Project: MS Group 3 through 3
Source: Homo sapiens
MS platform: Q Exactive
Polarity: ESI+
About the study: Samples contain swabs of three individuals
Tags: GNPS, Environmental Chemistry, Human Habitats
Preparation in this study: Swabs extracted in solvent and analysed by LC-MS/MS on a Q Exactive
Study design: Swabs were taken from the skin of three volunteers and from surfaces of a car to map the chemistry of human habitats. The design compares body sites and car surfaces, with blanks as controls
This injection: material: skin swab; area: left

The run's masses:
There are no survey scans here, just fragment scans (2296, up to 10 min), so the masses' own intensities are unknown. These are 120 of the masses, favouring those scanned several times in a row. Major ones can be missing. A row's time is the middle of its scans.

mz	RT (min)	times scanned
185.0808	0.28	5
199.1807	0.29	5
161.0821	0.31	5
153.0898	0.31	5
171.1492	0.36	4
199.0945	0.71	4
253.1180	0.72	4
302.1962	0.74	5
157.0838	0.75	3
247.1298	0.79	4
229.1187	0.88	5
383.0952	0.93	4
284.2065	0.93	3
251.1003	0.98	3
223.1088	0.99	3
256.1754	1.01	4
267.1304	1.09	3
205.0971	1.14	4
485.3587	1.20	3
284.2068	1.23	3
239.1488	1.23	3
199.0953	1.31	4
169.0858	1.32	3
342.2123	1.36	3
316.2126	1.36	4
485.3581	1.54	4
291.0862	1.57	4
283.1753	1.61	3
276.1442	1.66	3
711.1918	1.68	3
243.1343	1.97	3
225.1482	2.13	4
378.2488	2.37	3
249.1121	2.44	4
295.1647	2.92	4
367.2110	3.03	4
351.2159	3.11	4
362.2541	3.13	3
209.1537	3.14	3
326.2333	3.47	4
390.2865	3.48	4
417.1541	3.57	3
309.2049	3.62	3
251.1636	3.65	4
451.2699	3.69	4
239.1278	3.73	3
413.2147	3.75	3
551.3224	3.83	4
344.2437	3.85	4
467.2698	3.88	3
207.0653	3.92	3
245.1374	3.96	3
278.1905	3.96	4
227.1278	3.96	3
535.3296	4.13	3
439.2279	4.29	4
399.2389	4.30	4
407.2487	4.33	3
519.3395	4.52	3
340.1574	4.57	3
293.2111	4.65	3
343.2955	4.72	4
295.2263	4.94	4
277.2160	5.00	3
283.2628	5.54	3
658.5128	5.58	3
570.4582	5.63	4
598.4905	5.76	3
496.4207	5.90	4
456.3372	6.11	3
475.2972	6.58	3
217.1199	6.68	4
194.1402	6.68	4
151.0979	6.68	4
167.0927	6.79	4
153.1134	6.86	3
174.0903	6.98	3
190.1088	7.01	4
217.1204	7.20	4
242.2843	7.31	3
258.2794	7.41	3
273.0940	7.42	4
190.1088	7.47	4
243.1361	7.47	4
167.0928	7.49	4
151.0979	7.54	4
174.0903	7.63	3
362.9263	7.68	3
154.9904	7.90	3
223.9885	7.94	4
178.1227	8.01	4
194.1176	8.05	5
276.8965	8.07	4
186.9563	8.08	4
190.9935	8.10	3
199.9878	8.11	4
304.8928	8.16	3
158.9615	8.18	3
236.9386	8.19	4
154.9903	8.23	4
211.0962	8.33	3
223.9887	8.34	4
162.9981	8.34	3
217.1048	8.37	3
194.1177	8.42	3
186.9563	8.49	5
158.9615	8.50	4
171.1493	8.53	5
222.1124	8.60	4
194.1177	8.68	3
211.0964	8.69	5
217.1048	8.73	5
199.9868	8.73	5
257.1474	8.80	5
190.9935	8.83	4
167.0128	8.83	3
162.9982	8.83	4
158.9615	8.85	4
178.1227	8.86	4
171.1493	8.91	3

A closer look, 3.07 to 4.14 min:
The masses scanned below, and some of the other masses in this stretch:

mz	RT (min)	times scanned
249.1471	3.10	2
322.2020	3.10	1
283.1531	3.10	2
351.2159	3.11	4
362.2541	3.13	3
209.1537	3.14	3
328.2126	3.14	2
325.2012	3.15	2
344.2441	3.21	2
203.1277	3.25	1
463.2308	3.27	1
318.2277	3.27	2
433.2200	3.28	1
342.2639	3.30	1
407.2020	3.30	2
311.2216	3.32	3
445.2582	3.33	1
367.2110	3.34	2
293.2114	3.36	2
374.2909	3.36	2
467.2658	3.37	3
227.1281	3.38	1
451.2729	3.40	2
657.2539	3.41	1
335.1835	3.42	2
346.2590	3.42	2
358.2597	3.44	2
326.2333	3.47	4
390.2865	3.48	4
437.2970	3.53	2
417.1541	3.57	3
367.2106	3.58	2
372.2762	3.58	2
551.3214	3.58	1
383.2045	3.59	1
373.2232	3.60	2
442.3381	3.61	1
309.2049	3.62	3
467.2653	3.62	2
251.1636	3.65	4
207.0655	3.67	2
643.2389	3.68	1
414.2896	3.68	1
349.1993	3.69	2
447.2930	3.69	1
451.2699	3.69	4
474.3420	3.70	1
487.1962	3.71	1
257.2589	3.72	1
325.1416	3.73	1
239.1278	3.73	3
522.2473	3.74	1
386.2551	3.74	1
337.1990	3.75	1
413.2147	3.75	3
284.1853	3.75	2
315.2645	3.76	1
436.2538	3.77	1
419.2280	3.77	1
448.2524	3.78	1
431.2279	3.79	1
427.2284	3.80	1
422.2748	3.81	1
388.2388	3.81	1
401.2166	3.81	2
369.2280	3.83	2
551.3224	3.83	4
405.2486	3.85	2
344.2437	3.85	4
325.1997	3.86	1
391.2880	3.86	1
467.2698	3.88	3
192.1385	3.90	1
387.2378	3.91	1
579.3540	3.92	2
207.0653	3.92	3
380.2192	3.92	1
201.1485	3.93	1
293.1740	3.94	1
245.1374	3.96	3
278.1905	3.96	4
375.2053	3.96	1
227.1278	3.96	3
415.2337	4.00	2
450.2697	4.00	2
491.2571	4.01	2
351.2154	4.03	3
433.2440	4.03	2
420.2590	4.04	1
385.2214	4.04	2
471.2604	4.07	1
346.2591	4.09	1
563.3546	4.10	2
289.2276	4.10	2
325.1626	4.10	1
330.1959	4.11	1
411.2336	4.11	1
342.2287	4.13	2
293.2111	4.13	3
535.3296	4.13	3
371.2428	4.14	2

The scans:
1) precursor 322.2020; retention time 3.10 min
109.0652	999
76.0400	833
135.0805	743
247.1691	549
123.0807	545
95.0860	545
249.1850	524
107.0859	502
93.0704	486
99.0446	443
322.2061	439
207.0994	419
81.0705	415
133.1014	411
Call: Low-mass fragments fit 123.0807 C8H11O+, 109.0652 C7H9O+, 107.0859 C8H11+, 95.0860 C7H11+, 76.0400 C2H6NO2+. Candidate ion formulas, none certain: C18H28NO4+ 0.73. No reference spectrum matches.

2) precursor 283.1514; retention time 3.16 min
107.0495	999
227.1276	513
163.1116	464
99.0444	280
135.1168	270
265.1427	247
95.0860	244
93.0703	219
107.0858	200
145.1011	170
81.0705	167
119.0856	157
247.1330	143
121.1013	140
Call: Precursor loses H2O to 265.1427. Tentative composition C13H24NaO5+. This spectrum alone may not be enough to confirm it. (p = 0.66)

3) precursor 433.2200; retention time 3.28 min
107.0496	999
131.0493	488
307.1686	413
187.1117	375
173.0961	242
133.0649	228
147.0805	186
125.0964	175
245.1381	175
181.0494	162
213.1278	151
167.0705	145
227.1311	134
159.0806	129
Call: C24H33O7+; most likely C24H32O7 as [M+H]+. No structure assigned. (p = 0.79)

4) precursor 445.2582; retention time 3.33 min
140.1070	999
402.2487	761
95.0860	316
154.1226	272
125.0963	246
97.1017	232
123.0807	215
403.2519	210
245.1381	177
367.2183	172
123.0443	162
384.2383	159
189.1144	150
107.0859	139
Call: Low-mass fragments fit 123.0807 C8H11O+, 123.0443 C7H7O2+, 107.0859 C8H11+, 97.1017 C7H13+, 95.0860 C7H11+. No formula scored well. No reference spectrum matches.

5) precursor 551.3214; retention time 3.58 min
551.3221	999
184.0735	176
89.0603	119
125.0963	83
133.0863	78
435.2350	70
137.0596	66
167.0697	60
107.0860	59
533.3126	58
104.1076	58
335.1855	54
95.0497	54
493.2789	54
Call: Precursor loses H2O to 533.3126. Low-mass fragments fit 133.0863 C6H13O3+, 107.0860 C8H11+, 104.1076 C5H14NO+, 95.0497 C6H7O+, 89.0603 C4H9O2+. Possible markers: 133.0863 (polyethylene glycol unit), 104.1076 (choline), 89.0603 (polyethylene glycol unit). No formula scored well. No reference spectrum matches.

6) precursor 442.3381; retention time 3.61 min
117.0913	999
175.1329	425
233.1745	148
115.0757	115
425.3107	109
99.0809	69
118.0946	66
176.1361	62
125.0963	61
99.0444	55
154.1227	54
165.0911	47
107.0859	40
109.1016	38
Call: [M+NH4]+ of C21H44O8, probably PPG (7), CC(O)COC(C)COC(C)COC(C)COC(C)COC(C)COC(C)CO. (p = 0.72).
Ranked candidates for C21H44O8 [M+NH4]+: 72% PPG (7), CC(O)COC(C)COC(C)COC(C)COC(C)COC(C)COC(C)CO; 4% CC(O)COCC(C)OCC(C)OCC(C)OCC(C)OCC(C)OCC(C)O; 24% other

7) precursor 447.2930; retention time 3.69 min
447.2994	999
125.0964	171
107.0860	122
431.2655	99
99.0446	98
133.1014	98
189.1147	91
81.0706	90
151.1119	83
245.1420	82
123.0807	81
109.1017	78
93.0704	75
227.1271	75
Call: Elutes with scan 6, and together they fit one molecule, C21H44O8, as [M+NH4]+ there and [M+Na]+ here. From this scan alone: Low-mass fragments fit 133.1014 C10H13+, 123.0807 C8H11O+, 107.0860 C8H11+, 99.0446 C5H7O2+, 81.0706 C6H9+. Candidate ion formulas, none certain: C23H43O8+ 0.13. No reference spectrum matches.

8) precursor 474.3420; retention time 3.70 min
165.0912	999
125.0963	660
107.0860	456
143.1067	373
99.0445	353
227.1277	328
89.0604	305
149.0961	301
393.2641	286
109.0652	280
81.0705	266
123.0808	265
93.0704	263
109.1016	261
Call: Low-mass fragments fit 109.0652 C7H9O+, 107.0860 C8H11+, 99.0445 C5H7O2+, 89.0604 C4H9O2+, 81.0705 C6H9+. Possible markers: 89.0604 (polyethylene glycol unit). Candidate ion formulas, none certain: C25H48NO7+ 0.81. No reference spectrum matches.

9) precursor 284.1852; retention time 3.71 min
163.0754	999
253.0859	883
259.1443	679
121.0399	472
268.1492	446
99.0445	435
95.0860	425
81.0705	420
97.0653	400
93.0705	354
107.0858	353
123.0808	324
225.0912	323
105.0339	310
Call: C15H26NO4+; most likely C15H22O4 as [M+NH4]+. No structure assigned.

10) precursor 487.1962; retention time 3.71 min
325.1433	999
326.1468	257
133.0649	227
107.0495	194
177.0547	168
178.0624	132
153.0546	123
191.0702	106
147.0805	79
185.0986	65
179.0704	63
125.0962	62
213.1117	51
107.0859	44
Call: Precursor loses C6H10O5 to 325.1433. Low-mass fragments fit 107.0495 C7H7O+. No formula scored well. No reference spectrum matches.

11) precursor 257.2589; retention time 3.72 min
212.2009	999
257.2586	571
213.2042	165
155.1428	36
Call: Precursor loses C2H7N to 212.2009. [M+H]+ of C15H32N2O, probably N-[3-(dimethylamino)propyl]decanamide, CCCCCCCCCC(=O)NCCCN(C)C. (p = 0.79). Likely class: Fatty Acyls.
Ranked candidates for C15H32N2O [M+H]+: 79% N-[3-(dimethylamino)propyl]decanamide, CCCCCCCCCC(=O)NCCCN(C)C; 21% other

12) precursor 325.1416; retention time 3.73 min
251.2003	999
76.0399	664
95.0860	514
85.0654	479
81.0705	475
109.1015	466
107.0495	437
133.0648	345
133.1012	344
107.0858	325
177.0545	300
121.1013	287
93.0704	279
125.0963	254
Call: Tentative composition C20H21O4+. This scan alone may not settle the call. (p = 0.76)

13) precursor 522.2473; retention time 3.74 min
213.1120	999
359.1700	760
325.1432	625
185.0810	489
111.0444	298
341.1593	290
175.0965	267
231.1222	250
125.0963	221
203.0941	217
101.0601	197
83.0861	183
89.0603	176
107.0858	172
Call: Low-mass fragments fit 111.0444 C6H7O2+, 107.0858 C8H11+, 101.0601 C5H9O2+, 89.0603 C4H9O2+, 83.0861 C6H11+. Possible markers: 89.0603 (polyethylene glycol unit). Candidate ion formulas, none certain: C23H41NO10P+ 0.15. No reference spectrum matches.

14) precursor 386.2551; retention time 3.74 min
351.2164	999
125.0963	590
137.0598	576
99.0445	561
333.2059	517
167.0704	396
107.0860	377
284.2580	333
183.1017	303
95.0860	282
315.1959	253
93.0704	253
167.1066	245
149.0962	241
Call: Low-mass fragments fit 107.0860 C8H11+, 99.0445 C5H7O2+, 95.0860 C7H11+, 93.0704 C7H9+. Candidate ion formulas, none certain: C20H36NO6+ 0.37. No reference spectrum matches.

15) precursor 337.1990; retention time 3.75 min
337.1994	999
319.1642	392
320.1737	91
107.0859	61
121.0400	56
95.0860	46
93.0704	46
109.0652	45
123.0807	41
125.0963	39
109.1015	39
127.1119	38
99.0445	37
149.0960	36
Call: Precursor loses NH3 to 320.1737. Low-mass fragments fit 109.1015 C8H13+, 109.0652 C7H9O+, 107.0859 C8H11+, 95.0860 C7H11+, 93.0704 C7H9+. Candidate ion formulas, none certain: C15H33N2O2S2+ 0.08. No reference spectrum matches.

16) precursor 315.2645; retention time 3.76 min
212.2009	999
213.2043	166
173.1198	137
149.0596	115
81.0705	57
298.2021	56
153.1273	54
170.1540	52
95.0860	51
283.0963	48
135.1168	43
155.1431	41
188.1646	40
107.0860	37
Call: Tentatively 2-[3-(decanoylamino)propyl-dimethylazaniumyl]acetate, CCCCCCCCCC(=O)NCCC[N+](C)(C)CC(=O)[O-] (C17H34N2O3, [M+H]+). This scan alone may not settle the call. (p = 0.60).
Ranked candidates for C17H34N2O3 [M+H]+: 60% 2-[3-(decanoylamino)propyl-dimethylazaniumyl]acetate, CCCCCCCCCC(=O)NCCC[N+](C)(C)CC(=O)[O-]; 40% other

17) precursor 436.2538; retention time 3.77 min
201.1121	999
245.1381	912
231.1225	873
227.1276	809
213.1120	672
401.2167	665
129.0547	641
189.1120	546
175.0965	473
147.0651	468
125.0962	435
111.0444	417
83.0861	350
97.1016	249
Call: Precursor loses H2O + NH3 to 401.2167. Tentative composition C20H38NO9+.

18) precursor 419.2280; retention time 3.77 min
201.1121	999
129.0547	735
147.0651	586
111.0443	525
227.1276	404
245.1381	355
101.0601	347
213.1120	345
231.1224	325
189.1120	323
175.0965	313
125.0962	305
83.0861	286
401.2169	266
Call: Tentatively (AA-BD)2 linear, O=C(O)CCCCC(=O)OCCCCOC(=O)CCCCC(=O)OCCCCO or a related isomer (C20H34O9, [M+H]+). (p = 0.56).
Ranked candidates for C20H34O9 [M+H]+: 30% (AA-BD)2 linear, O=C(O)CCCCC(=O)OCCCCOC(=O)CCCCC(=O)OCCCCO; 70% other

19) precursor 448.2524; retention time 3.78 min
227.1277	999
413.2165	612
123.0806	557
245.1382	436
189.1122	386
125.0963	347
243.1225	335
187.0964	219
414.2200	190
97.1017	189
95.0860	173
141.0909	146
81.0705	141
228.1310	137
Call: Precursor loses H2O + NH3 to 413.2165. Tentative composition C21H38NO9+.

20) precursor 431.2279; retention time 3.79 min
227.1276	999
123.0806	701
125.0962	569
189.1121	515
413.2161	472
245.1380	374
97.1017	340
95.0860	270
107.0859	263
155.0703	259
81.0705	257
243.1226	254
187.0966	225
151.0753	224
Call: Tentative composition C21H35O9+.

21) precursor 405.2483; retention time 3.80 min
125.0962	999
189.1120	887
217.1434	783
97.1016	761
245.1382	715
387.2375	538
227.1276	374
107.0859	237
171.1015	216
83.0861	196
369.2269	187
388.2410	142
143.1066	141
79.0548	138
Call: Precursor loses H2O to 387.2375, 2 H2O to 369.2269. Tentative composition C20H37O8+.

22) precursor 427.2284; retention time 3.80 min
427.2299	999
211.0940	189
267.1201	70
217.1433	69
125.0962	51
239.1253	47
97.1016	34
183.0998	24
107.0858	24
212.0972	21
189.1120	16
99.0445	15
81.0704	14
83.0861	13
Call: Tentative composition C20H36NaO8+.

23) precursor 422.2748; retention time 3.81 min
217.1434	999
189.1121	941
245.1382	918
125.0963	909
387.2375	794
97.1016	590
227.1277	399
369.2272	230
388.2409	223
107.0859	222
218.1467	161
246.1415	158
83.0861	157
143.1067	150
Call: Precursor loses H2O + NH3 to 387.2375. Tentative composition C20H40NO8+.

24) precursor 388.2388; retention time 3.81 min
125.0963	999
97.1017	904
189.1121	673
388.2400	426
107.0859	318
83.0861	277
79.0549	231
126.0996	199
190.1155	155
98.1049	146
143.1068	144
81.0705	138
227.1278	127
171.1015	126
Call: Tentative composition C20H35O7+. What was isolated is the M+1 isotope of that ion. (p = 0.70)

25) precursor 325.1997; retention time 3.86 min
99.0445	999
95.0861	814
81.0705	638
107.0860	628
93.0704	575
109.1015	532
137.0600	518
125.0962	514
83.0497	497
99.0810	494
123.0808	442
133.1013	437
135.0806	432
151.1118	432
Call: C18H29O5+; most likely C18H28O5 as [M+H]+. No structure assigned. (p = 0.86).
Ranked candidates for C18H28O5 [M+H]+: 9% Hymeglusin, CC(=CC(=O)O)C=C(C)CC(C)CCCCC1OC(=O)C1CO; 5% CC12CC3OCCCC3OC1CC1OC3CCCOC3CC1O2; 86% other

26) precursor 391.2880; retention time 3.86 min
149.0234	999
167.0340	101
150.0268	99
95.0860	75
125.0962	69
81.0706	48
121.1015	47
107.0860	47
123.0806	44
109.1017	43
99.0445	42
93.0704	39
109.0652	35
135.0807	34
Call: Low-mass fragments fit 95.0860 C7H11+. Candidate ion formulas, none certain: C21H43O4S+ 0.31. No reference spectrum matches.

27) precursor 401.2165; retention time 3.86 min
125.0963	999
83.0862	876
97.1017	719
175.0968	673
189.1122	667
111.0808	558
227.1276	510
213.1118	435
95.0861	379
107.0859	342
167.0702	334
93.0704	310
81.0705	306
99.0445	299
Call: Elutes with scan 18, and together they fit one molecule, C20H34O9, as [M+H]+ there and [M+H-H2O]+ here. Without that clue: Low-mass fragments fit 111.0808 C7H11O+, 107.0859 C8H11+, 97.1017 C7H13+, 95.0861 C7H11+, 83.0862 C6H11+. Candidate ion formulas, none certain: C20H33O8+ 0.77. Top candidate: [M+H]+ of C20H32O8. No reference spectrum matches.

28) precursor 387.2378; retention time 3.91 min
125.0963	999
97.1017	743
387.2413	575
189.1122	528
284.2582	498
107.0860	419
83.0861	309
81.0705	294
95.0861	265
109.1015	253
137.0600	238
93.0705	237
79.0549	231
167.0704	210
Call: Low-mass fragments fit 107.0860 C8H11+, 97.1017 C7H13+, 95.0861 C7H11+, 83.0861 C6H11+, 81.0705 C6H9+. Candidate ion formulas, none certain: C20H35O7+ 0.82. Top candidate: [M+H]+ of C20H34O7. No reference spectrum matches.

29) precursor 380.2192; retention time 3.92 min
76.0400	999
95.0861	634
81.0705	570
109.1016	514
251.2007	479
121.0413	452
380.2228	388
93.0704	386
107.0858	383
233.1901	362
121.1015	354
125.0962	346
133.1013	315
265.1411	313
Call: Low-mass fragments fit 109.1016 C8H13+, 95.0861 C7H11+, 93.0704 C7H9+, 81.0705 C6H9+, 76.0400 C2H6NO2+. No formula scored well. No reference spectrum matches.

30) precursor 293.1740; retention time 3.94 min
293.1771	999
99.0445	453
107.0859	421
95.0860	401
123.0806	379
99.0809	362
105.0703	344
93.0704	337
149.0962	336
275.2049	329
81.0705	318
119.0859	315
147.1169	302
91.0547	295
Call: Precursor loses C6H10O4 to 147.1169. Ion formula C17H25O4+; adduct and structure open. This scan alone may not settle the call. (p = 0.91)

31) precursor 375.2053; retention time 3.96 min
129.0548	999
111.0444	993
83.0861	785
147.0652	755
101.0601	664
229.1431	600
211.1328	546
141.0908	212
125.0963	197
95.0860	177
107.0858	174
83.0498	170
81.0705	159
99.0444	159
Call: Low-mass fragments fit 111.0444 C6H7O2+, 107.0858 C8H11+, 101.0601 C5H9O2+, 95.0860 C7H11+, 83.0861 C6H11+. No formula scored well. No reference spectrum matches.

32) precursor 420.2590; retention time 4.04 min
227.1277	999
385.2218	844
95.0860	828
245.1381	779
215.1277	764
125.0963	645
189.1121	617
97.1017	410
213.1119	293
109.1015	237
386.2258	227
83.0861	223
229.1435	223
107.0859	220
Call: Precursor loses H2O + NH3 to 385.2218. Tentative composition C20H38NO8+.

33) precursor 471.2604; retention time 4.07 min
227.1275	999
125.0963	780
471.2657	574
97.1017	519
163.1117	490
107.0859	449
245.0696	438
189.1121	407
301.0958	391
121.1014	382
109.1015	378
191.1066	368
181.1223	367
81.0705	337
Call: Low-mass fragments fit 121.1014 C9H13+, 109.1015 C8H13+, 107.0859 C8H11+, 97.1017 C7H13+, 81.0705 C6H9+. Candidate ion formulas, none certain: C25H35N4O5+ 0.35. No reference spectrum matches.

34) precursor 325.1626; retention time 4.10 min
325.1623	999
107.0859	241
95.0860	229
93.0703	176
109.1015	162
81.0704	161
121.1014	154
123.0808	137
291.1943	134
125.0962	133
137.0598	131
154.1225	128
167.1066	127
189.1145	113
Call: Tentative composition C15H26NaO6+. This spectrum alone may not be enough to confirm it. (p = 0.51)

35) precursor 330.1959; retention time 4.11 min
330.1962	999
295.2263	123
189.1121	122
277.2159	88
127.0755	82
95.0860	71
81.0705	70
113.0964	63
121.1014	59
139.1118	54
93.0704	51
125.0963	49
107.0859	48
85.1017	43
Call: Low-mass fragments fit 121.1014 C9H13+, 113.0964 C7H13O+, 95.0860 C7H11+, 93.0704 C7H9+, 81.0705 C6H9+. No formula scored well. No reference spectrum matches.

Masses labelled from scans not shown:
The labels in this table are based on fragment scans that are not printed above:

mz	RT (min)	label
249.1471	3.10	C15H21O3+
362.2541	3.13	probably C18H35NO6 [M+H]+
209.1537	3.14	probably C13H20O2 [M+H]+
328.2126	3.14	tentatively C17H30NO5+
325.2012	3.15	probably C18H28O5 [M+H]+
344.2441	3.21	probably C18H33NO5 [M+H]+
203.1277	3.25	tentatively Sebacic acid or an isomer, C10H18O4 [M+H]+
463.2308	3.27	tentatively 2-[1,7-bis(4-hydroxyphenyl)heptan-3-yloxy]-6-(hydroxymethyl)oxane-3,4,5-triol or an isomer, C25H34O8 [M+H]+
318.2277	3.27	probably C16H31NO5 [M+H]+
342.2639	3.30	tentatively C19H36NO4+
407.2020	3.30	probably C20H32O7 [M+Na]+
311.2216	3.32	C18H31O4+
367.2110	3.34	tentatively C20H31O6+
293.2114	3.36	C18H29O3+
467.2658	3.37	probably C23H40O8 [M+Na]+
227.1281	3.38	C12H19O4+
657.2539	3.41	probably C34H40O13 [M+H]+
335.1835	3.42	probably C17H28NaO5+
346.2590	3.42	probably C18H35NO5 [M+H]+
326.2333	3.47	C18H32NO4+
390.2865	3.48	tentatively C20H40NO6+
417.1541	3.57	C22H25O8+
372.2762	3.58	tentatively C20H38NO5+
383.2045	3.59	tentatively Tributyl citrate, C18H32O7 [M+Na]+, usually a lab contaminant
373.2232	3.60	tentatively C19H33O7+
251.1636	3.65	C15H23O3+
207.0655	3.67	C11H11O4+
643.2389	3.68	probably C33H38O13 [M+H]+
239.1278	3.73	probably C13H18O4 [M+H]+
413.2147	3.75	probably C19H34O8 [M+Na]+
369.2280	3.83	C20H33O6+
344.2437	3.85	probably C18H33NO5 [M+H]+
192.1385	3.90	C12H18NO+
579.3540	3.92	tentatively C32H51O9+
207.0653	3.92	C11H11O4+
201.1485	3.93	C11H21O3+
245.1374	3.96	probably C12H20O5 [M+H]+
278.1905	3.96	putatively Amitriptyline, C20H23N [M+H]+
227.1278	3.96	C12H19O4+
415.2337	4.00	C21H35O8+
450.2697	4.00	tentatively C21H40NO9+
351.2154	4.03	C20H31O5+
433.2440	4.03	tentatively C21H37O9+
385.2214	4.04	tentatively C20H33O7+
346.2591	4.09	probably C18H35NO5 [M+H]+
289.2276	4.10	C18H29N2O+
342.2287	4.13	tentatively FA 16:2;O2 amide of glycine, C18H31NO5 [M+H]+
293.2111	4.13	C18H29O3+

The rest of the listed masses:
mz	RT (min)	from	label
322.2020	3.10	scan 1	not assigned
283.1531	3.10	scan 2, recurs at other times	tentatively C13H24NaO5+ (perhaps background, or a peak's tail)
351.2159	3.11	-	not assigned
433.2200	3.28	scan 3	probably C24H32O7 [M+H]+
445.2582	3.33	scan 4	not assigned
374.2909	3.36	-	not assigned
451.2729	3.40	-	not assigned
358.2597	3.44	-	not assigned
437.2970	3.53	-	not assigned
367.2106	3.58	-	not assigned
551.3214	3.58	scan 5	not assigned
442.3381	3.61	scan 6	likely PPG (7), C21H44O8 [M+NH4]+, usually a lab contaminant
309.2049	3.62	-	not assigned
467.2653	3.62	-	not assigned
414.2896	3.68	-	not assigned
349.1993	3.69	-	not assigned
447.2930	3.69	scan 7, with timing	probably [M+Na]+ of the molecule that gives 442.3381 (likely PPG (7)), usually a lab contaminant
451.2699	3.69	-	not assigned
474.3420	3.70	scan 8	not assigned
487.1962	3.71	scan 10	not assigned
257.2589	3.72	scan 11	likely N-[3-(dimethylamino)propyl]decanamide, C15H32N2O [M+H]+, usually a lab contaminant
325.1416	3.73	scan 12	tentatively C20H21O4+
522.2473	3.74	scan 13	not assigned
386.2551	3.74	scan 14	not assigned
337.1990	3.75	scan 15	not assigned
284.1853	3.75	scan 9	probably C15H22O4 [M+NH4]+
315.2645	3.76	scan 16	tentatively 2-[3-(decanoylamino)propyl-dimethylazaniumyl]acetate, C17H34N2O3 [M+H]+, usually a lab contaminant
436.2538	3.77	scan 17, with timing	probably [M+NH4]+ of the molecule that gives 419.2280 (tentatively (AA-BD)2 linear or an isomer), usually a lab contaminant
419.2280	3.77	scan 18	tentatively (AA-BD)2 linear or an isomer, C20H34O9 [M+H]+, usually a lab contaminant
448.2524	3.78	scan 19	tentatively C21H38NO9+
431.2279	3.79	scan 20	tentatively C21H35O9+
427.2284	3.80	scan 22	tentatively C20H36NaO8+
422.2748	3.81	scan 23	tentatively C20H40NO8+
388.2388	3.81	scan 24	perhaps an isotope peak of C20H35O7+
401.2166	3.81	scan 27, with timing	probably [M+H-H2O]+ of the molecule that gives 419.2280 (tentatively (AA-BD)2 linear or an isomer), usually a lab contaminant
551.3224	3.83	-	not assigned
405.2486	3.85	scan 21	tentatively C20H37O8+
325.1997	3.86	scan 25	probably C18H28O5 [M+H]+
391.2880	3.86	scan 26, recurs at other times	not assigned (perhaps background, or a peak's tail)
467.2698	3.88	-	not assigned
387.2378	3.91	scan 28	not assigned
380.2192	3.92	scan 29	not assigned
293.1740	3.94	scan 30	probably C17H25O4+
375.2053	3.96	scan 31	not assigned
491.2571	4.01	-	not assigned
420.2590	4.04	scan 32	tentatively C20H38NO8+
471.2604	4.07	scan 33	not assigned
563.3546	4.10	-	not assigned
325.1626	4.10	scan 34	tentatively C15H26NaO6+
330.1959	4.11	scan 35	not assigned
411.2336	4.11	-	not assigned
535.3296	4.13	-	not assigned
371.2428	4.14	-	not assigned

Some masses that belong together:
- At 3.61 min, 2 masses probably come from one molecule, likely PPG (7) (C21H44O8), usually a lab contaminant: 442.3381 [M+NH4]+ and 447.2930 [M+Na]+.
- At 3.77 min, 3 masses probably come from one molecule, tentatively (AA-BD)2 linear or an isomer (C20H34O9), usually a lab contaminant: 419.2280 [M+H]+, 436.2538 [M+NH4]+ and 401.2166 [M+H-H2O]+.